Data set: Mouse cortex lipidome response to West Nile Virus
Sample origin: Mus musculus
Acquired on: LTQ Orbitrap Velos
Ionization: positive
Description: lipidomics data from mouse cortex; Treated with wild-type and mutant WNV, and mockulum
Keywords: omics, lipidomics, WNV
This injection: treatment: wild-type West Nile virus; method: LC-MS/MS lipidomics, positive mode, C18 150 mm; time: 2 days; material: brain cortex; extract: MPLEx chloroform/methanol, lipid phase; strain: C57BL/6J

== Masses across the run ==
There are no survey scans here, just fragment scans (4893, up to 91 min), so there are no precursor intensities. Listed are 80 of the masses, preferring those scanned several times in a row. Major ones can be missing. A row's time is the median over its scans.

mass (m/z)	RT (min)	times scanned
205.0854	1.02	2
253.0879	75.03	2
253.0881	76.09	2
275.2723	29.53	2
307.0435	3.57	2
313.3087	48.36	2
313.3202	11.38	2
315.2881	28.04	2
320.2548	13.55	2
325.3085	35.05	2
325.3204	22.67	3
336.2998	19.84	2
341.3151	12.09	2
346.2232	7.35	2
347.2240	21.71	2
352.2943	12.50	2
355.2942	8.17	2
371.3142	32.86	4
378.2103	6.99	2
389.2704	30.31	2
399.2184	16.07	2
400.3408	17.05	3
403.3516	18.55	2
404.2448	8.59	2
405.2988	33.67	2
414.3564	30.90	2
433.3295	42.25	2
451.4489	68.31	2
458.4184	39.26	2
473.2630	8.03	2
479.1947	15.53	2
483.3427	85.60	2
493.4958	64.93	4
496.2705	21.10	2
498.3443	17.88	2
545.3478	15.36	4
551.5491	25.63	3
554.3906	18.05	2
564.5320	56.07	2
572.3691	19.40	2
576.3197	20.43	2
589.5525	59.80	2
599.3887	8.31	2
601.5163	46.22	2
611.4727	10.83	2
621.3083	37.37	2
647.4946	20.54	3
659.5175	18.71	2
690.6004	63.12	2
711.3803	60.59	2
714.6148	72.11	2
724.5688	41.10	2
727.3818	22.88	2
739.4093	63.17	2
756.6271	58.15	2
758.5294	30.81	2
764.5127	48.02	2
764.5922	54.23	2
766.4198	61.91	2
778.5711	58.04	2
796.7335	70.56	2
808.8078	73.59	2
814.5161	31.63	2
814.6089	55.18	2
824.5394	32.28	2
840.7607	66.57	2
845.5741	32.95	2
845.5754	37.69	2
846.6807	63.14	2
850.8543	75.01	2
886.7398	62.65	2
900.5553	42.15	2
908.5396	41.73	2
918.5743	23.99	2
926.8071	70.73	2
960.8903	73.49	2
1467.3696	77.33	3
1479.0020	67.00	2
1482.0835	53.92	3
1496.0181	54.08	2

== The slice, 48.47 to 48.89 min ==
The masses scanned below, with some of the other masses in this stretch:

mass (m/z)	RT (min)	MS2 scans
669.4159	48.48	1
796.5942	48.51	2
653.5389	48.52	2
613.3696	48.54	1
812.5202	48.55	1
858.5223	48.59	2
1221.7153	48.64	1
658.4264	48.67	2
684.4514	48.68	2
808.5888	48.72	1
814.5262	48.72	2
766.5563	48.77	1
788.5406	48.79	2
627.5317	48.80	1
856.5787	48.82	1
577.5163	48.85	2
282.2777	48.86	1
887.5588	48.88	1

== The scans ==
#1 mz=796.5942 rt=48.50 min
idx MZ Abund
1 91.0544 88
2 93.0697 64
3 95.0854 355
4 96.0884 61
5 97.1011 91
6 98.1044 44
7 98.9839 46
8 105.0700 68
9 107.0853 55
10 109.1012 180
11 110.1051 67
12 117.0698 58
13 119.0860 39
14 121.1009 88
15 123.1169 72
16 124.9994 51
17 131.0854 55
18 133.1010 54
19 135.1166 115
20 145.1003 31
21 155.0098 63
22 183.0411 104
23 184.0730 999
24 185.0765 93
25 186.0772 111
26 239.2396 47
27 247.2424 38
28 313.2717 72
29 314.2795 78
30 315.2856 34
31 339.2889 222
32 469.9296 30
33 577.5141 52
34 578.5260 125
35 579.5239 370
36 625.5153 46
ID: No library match. No formula scored well. Low-mass fragments fit 135.1166 C10H15+, 133.1010 C10H13+, 131.0854 C10H11+, 123.1169 C9H15+, 121.1009 C9H13+, 117.0698 C9H9+, 109.1012 C8H13+, 107.0853 C8H11+, 105.0700 C8H9+, 97.1011 C7H13+, 95.0854 C7H11+, 93.0697 C7H9+, 91.0544 C7H7+.

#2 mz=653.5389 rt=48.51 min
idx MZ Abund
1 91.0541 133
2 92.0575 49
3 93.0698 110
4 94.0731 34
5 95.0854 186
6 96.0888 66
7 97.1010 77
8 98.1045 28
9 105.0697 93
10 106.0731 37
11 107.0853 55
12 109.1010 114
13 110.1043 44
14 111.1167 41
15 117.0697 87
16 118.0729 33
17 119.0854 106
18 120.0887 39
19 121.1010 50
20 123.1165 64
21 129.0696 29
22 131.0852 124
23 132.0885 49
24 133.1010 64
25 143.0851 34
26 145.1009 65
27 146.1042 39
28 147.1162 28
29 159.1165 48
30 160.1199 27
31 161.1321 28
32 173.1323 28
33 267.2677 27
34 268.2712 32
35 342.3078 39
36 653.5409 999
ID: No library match. No formula scored well. Low-mass fragments fit 173.1323 C13H17+, 161.1321 C12H17+, 159.1165 C12H15+, 147.1162 C11H15+, 145.1009 C11H13+, 143.0851 C11H11+, 133.1010 C10H13+, 131.0852 C10H11+, 129.0696 C10H9+, 123.1165 C9H15+, 121.1010 C9H13+, 119.0854 C9H11+, 117.0697 C9H9+, 111.1167 C8H15+, 109.1010 C8H13+, 107.0853 C8H11+, 105.0697 C8H9+, 97.1010 C7H13+, 95.0854 C7H11+, 93.0698 C7H9+, 91.0541 C7H7+. Possible markers: 91.0541 (benzyl or tropylium).

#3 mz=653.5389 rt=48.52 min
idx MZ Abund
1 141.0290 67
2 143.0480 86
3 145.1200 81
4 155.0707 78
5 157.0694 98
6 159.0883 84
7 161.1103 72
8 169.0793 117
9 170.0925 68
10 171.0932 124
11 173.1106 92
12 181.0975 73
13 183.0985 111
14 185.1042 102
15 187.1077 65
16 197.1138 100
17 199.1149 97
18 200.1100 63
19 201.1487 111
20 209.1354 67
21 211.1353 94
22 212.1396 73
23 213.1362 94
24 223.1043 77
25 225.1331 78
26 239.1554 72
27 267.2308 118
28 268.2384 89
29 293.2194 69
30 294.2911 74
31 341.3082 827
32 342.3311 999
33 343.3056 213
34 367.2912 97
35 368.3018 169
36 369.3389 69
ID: Ion formula probably C43H71O4+. What was isolated is the M+2 isotope of that ion.

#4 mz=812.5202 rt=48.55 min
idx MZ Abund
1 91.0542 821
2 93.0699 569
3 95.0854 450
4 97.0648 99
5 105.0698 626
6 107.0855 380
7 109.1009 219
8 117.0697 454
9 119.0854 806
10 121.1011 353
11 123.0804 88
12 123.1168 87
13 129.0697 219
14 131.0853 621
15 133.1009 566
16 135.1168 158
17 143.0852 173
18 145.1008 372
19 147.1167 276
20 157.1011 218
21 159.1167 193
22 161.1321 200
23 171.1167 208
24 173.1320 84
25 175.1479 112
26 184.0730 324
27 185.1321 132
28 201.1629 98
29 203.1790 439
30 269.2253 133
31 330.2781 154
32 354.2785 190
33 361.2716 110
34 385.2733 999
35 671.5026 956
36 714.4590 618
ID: Ion formula C47H75NO8P+; adduct and structure open. (p = 1.00). Class: Glycerophospholipids.
Peaks: m/z 91.0542 C7H7+; m/z 93.0699 C7H9+; m/z 95.0854 C7H11+; m/z 97.0648 C6H9O+; m/z 105.0698 C8H9+; m/z 107.0855 C8H11+; m/z 109.1009 C8H13+; m/z 117.0697 C9H9+; m/z 119.0854 C9H11+; m/z 121.1011 C9H13+; m/z 123.0804 C8H11O+; m/z 123.1168 C9H15+; m/z 129.0697 C10H9+; m/z 131.0853 C10H11+; m/z 133.1009 C10H13+; m/z 135.1168 C10H15+; m/z 143.0852 C11H11+; m/z 145.1008 C11H13+; m/z 147.1167 C11H15+; m/z 157.1011 C12H13+; m/z 159.1167 C12H15+; m/z 161.1321 C12H17+; m/z 171.1167 C13H15+; m/z 173.1320 C13H17+; m/z 175.1479 C13H19+; m/z 184.0730 C5H15NO4P+; m/z 185.1321 C14H17+; m/z 201.1629 C15H21+; m/z 203.1790 C15H23+; m/z 269.2253 C20H29+; m/z 330.2781 C22H36NO+; m/z 354.2785 C24H36NO+; m/z 361.2716 C23H37O3+; m/z 385.2733 C25H37O3+; m/z 671.5026 C45H67O4+; m/z 714.4590 C42H67O7P+•

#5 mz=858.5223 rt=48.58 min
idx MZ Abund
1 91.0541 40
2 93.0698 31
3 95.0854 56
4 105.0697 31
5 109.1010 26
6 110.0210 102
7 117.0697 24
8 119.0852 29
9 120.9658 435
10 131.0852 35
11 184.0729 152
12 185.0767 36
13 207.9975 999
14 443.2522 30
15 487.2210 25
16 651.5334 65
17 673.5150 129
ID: Likely formula C46H78NO10P ([M+Na]+, ion C46H78NNaO10P+). (p = 0.97). Class: Glycerophospholipids.
Peaks: m/z 91.0541 C7H7+; m/z 95.0854 C7H11+; m/z 110.0210 C3H5NNaO2+; m/z 207.9975 C3H8NNaO6P+

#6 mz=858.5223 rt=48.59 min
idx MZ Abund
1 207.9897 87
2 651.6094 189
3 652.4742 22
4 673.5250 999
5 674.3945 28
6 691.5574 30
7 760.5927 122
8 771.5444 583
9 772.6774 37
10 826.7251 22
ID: Ion formula C46H78NNaO10P+; adduct and structure open. Another ion of the same compound would help confirm this.

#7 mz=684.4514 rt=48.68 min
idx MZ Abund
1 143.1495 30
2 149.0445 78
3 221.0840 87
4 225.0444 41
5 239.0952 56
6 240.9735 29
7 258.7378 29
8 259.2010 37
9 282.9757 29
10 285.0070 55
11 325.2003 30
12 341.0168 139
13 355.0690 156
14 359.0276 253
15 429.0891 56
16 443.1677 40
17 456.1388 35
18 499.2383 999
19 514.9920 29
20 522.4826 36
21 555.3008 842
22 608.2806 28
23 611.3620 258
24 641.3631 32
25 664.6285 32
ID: Likely siloxane background ion. (p = 0.95)

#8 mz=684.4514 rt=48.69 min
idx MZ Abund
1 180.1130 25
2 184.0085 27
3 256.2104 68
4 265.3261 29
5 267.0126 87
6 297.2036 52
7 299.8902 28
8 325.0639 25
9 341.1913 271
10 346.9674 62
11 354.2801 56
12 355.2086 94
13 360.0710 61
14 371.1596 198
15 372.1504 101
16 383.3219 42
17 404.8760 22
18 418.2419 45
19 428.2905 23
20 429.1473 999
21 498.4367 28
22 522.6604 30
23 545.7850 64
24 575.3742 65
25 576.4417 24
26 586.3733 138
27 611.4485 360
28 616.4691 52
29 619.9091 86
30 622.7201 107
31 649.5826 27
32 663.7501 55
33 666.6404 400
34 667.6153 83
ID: Likely siloxane background ion. This scan alone may not settle the call. (p = 0.93)

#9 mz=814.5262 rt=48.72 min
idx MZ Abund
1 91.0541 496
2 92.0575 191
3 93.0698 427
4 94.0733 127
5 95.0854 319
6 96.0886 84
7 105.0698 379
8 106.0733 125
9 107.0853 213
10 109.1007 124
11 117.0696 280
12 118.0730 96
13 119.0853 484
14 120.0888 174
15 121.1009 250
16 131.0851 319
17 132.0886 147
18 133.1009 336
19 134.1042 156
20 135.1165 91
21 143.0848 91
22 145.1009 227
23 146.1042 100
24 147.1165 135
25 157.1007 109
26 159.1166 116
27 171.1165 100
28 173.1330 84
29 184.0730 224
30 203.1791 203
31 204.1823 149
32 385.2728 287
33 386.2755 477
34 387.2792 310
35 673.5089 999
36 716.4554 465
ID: Ion formula C47H75NO8P+; adduct and structure open. (p = 0.94) Class: Glycerophospholipids. What was isolated is the M+2 isotope of that ion.

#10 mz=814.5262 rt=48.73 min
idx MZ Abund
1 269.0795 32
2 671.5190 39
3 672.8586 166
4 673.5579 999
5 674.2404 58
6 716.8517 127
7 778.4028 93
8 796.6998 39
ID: Ion formula probably C47H75NO8P+. What was isolated is the M+2 isotope of that ion.

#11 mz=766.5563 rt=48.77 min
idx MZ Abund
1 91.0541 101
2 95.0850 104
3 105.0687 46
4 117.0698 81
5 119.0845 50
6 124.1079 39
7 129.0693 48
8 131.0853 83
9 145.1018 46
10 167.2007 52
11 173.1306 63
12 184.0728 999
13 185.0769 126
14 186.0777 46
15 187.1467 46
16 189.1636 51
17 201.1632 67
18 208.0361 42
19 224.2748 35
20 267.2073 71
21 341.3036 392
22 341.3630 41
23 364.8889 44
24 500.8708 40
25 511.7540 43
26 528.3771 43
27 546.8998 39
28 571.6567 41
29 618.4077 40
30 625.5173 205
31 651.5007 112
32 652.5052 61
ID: Ion formula probably C40H81NO10P+. This scan alone may not settle the call. (p = 0.68).
Peaks: m/z 91.0541 C7H7+; m/z 95.0850 C7H11+; m/z 117.0698 C9H9+; m/z 119.0845 C9H11+; m/z 129.0693 C10H9+; m/z 131.0853 C10H11+; m/z 145.1018 C11H13+; m/z 184.0728 C5H15NO4P+; m/z 189.1636 C14H21+; m/z 201.1632 C15H21+; m/z 208.0361 C6H11NO5P+; m/z 267.2073 C13H32O3P+; m/z 341.3036 C21H41O3+; m/z 625.5173 C34H74O7P+; m/z 652.5052 C38H71NO5P+

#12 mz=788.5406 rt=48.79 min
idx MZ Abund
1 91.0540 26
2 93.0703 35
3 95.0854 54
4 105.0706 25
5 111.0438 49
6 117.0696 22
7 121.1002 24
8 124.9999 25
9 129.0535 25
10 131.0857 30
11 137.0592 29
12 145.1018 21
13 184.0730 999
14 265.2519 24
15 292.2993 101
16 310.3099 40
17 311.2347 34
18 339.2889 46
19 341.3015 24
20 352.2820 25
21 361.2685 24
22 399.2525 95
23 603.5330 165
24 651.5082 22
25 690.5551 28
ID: Likely formula C42H78NO10P ([M+H]+, ion C42H79NO10P+). (p = 0.99). Class: Glycerophospholipids.
Peaks: m/z 95.0854 C7H11+; m/z 111.0438 C6H7O2+; m/z 184.0730 C5H15NO4P+; m/z 292.2993 C20H38N+; m/z 310.3099 C20H40NO+; m/z 339.2889 C21H39O3+; m/z 399.2525 C25H35O4+; m/z 603.5330 C39H71O4+

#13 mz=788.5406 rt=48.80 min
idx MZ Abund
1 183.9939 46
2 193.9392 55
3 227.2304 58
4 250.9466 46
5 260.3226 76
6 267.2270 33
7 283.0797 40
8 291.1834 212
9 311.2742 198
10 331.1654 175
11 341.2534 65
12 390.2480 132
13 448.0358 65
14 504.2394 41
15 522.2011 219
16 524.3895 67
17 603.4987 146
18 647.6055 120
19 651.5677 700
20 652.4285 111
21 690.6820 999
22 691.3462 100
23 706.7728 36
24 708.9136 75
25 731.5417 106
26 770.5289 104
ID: Ion formula probably C42H79NO10P+. (p = 0.66).
Peaks: m/z 283.0797 C13H15O7+; m/z 291.1834 C17H25NO3+•; m/z 311.2742 C23H35+; m/z 331.1654 C16H28O5P+; m/z 390.2480 C19H36NO7+; m/z 603.4987 C38H67O5+; m/z 770.5289 C42H77NO9P+ (H2O lost)

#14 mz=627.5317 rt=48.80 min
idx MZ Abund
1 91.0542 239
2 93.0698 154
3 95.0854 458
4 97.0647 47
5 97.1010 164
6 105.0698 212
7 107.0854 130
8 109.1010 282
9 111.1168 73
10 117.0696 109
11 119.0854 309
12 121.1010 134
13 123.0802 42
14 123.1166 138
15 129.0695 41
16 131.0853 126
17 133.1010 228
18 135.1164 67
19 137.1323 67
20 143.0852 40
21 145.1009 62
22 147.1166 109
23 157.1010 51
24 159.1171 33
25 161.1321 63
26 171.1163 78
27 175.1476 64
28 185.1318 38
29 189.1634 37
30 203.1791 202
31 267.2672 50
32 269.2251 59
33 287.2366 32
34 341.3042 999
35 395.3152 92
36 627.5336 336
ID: Ion formula probably C41H71O4+.
Peaks: m/z 91.0542 C7H7+; m/z 93.0698 C7H9+; m/z 95.0854 C7H11+; m/z 97.0647 C6H9O+; m/z 97.1010 C7H13+; m/z 105.0698 C8H9+; m/z 107.0854 C8H11+; m/z 109.1010 C8H13+; m/z 111.1168 C8H15+; m/z 117.0696 C9H9+; m/z 119.0854 C9H11+; m/z 121.1010 C9H13+; m/z 123.0802 C8H11O+; m/z 123.1166 C9H15+; m/z 129.0695 C10H9+; m/z 131.0853 C10H11+; m/z 133.1010 C10H13+; m/z 135.1164 C10H15+; m/z 137.1323 C10H17+; m/z 145.1009 C11H13+; m/z 147.1166 C11H15+; m/z 157.1010 C12H13+; m/z 161.1321 C12H17+; m/z 171.1163 C13H15+; m/z 175.1476 C13H19+; m/z 203.1791 C15H23+; m/z 267.2672 C18H35O+; m/z 269.2251 C20H29+; m/z 341.3042 C21H41O3+; m/z 395.3152 C24H43O4+; m/z 627.5336 precursor

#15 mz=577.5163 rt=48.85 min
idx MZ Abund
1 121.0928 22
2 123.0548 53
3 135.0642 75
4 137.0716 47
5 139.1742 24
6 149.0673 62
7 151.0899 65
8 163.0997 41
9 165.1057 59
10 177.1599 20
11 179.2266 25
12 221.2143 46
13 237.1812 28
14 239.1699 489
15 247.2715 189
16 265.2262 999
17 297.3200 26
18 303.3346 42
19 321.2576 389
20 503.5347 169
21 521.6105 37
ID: Ion formula C37H69O4+; adduct and structure open. This scan alone may not settle the call.

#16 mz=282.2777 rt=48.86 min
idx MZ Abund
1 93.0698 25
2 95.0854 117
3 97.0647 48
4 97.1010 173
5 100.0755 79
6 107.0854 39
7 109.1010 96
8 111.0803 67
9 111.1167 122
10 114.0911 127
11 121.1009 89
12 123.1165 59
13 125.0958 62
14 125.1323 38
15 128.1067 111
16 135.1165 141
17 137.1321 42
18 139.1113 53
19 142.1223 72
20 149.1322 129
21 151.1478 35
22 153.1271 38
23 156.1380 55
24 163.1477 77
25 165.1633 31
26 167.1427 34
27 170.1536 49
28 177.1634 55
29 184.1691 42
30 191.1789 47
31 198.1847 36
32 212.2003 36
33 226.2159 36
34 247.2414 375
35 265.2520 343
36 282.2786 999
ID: Ion formula C18H36NO+; adduct and structure open. (p = 1.00). Class: Fatty Acyls.
Peaks: m/z 93.0698 C7H9+; m/z 95.0854 C7H11+; m/z 97.0647 C6H9O+; m/z 97.1010 C7H13+; m/z 100.0755 C5H10NO+; m/z 107.0854 C8H11+; m/z 109.1010 C8H13+; m/z 111.0803 C7H11O+; m/z 111.1167 C8H15+; m/z 114.0911 C6H12NO+; m/z 121.1009 C9H13+; m/z 123.1165 C9H15+; m/z 125.0958 C8H13O+; m/z 125.1323 C9H17+; m/z 128.1067 C7H14NO+; m/z 135.1165 C10H15+; m/z 137.1321 C10H17+; m/z 139.1113 C9H15O+; m/z 142.1223 C8H16NO+; m/z 149.1322 C11H17+; m/z 151.1478 C11H19+; m/z 153.1271 C10H17O+; m/z 156.1380 C9H18NO+; m/z 165.1633 C12H21+; m/z 167.1427 C11H19O+; m/z 170.1536 C10H20NO+; m/z 184.1691 C11H22NO+ (C7H14 lost); m/z 198.1847 C12H24NO+ (C6H12 lost); m/z 212.2003 C13H26NO+ (C5H10 lost); m/z 226.2159 C14H28NO+ (C4H8 lost); m/z 247.2414 C18H31+ (H2O + NH3 lost); m/z 265.2520 C18H33O+ (NH3 lost); m/z 282.2786 precursor

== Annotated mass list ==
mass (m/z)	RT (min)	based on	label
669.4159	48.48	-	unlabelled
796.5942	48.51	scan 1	unlabelled
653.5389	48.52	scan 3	perhaps an isotope peak of C43H71O4+
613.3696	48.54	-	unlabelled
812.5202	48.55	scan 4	C47H75NO8P+
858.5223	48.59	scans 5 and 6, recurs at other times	probably C46H78NO10P [M+Na]+ (perhaps background, or a peak's tail)
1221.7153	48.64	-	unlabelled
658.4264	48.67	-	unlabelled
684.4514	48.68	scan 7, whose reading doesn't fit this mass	unlabelled
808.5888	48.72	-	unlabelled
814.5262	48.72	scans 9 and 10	perhaps an isotope peak of C47H75NO8P+
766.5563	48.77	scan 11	tentatively C40H81NO10P+
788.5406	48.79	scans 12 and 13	probably C42H78NO10P [M+H]+
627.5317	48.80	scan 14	tentatively C41H71O4+
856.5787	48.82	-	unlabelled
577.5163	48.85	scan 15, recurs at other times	probably C37H69O4+ (perhaps background, or a peak's tail)
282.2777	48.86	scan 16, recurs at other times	C18H36NO+ (perhaps background, or a peak's tail)
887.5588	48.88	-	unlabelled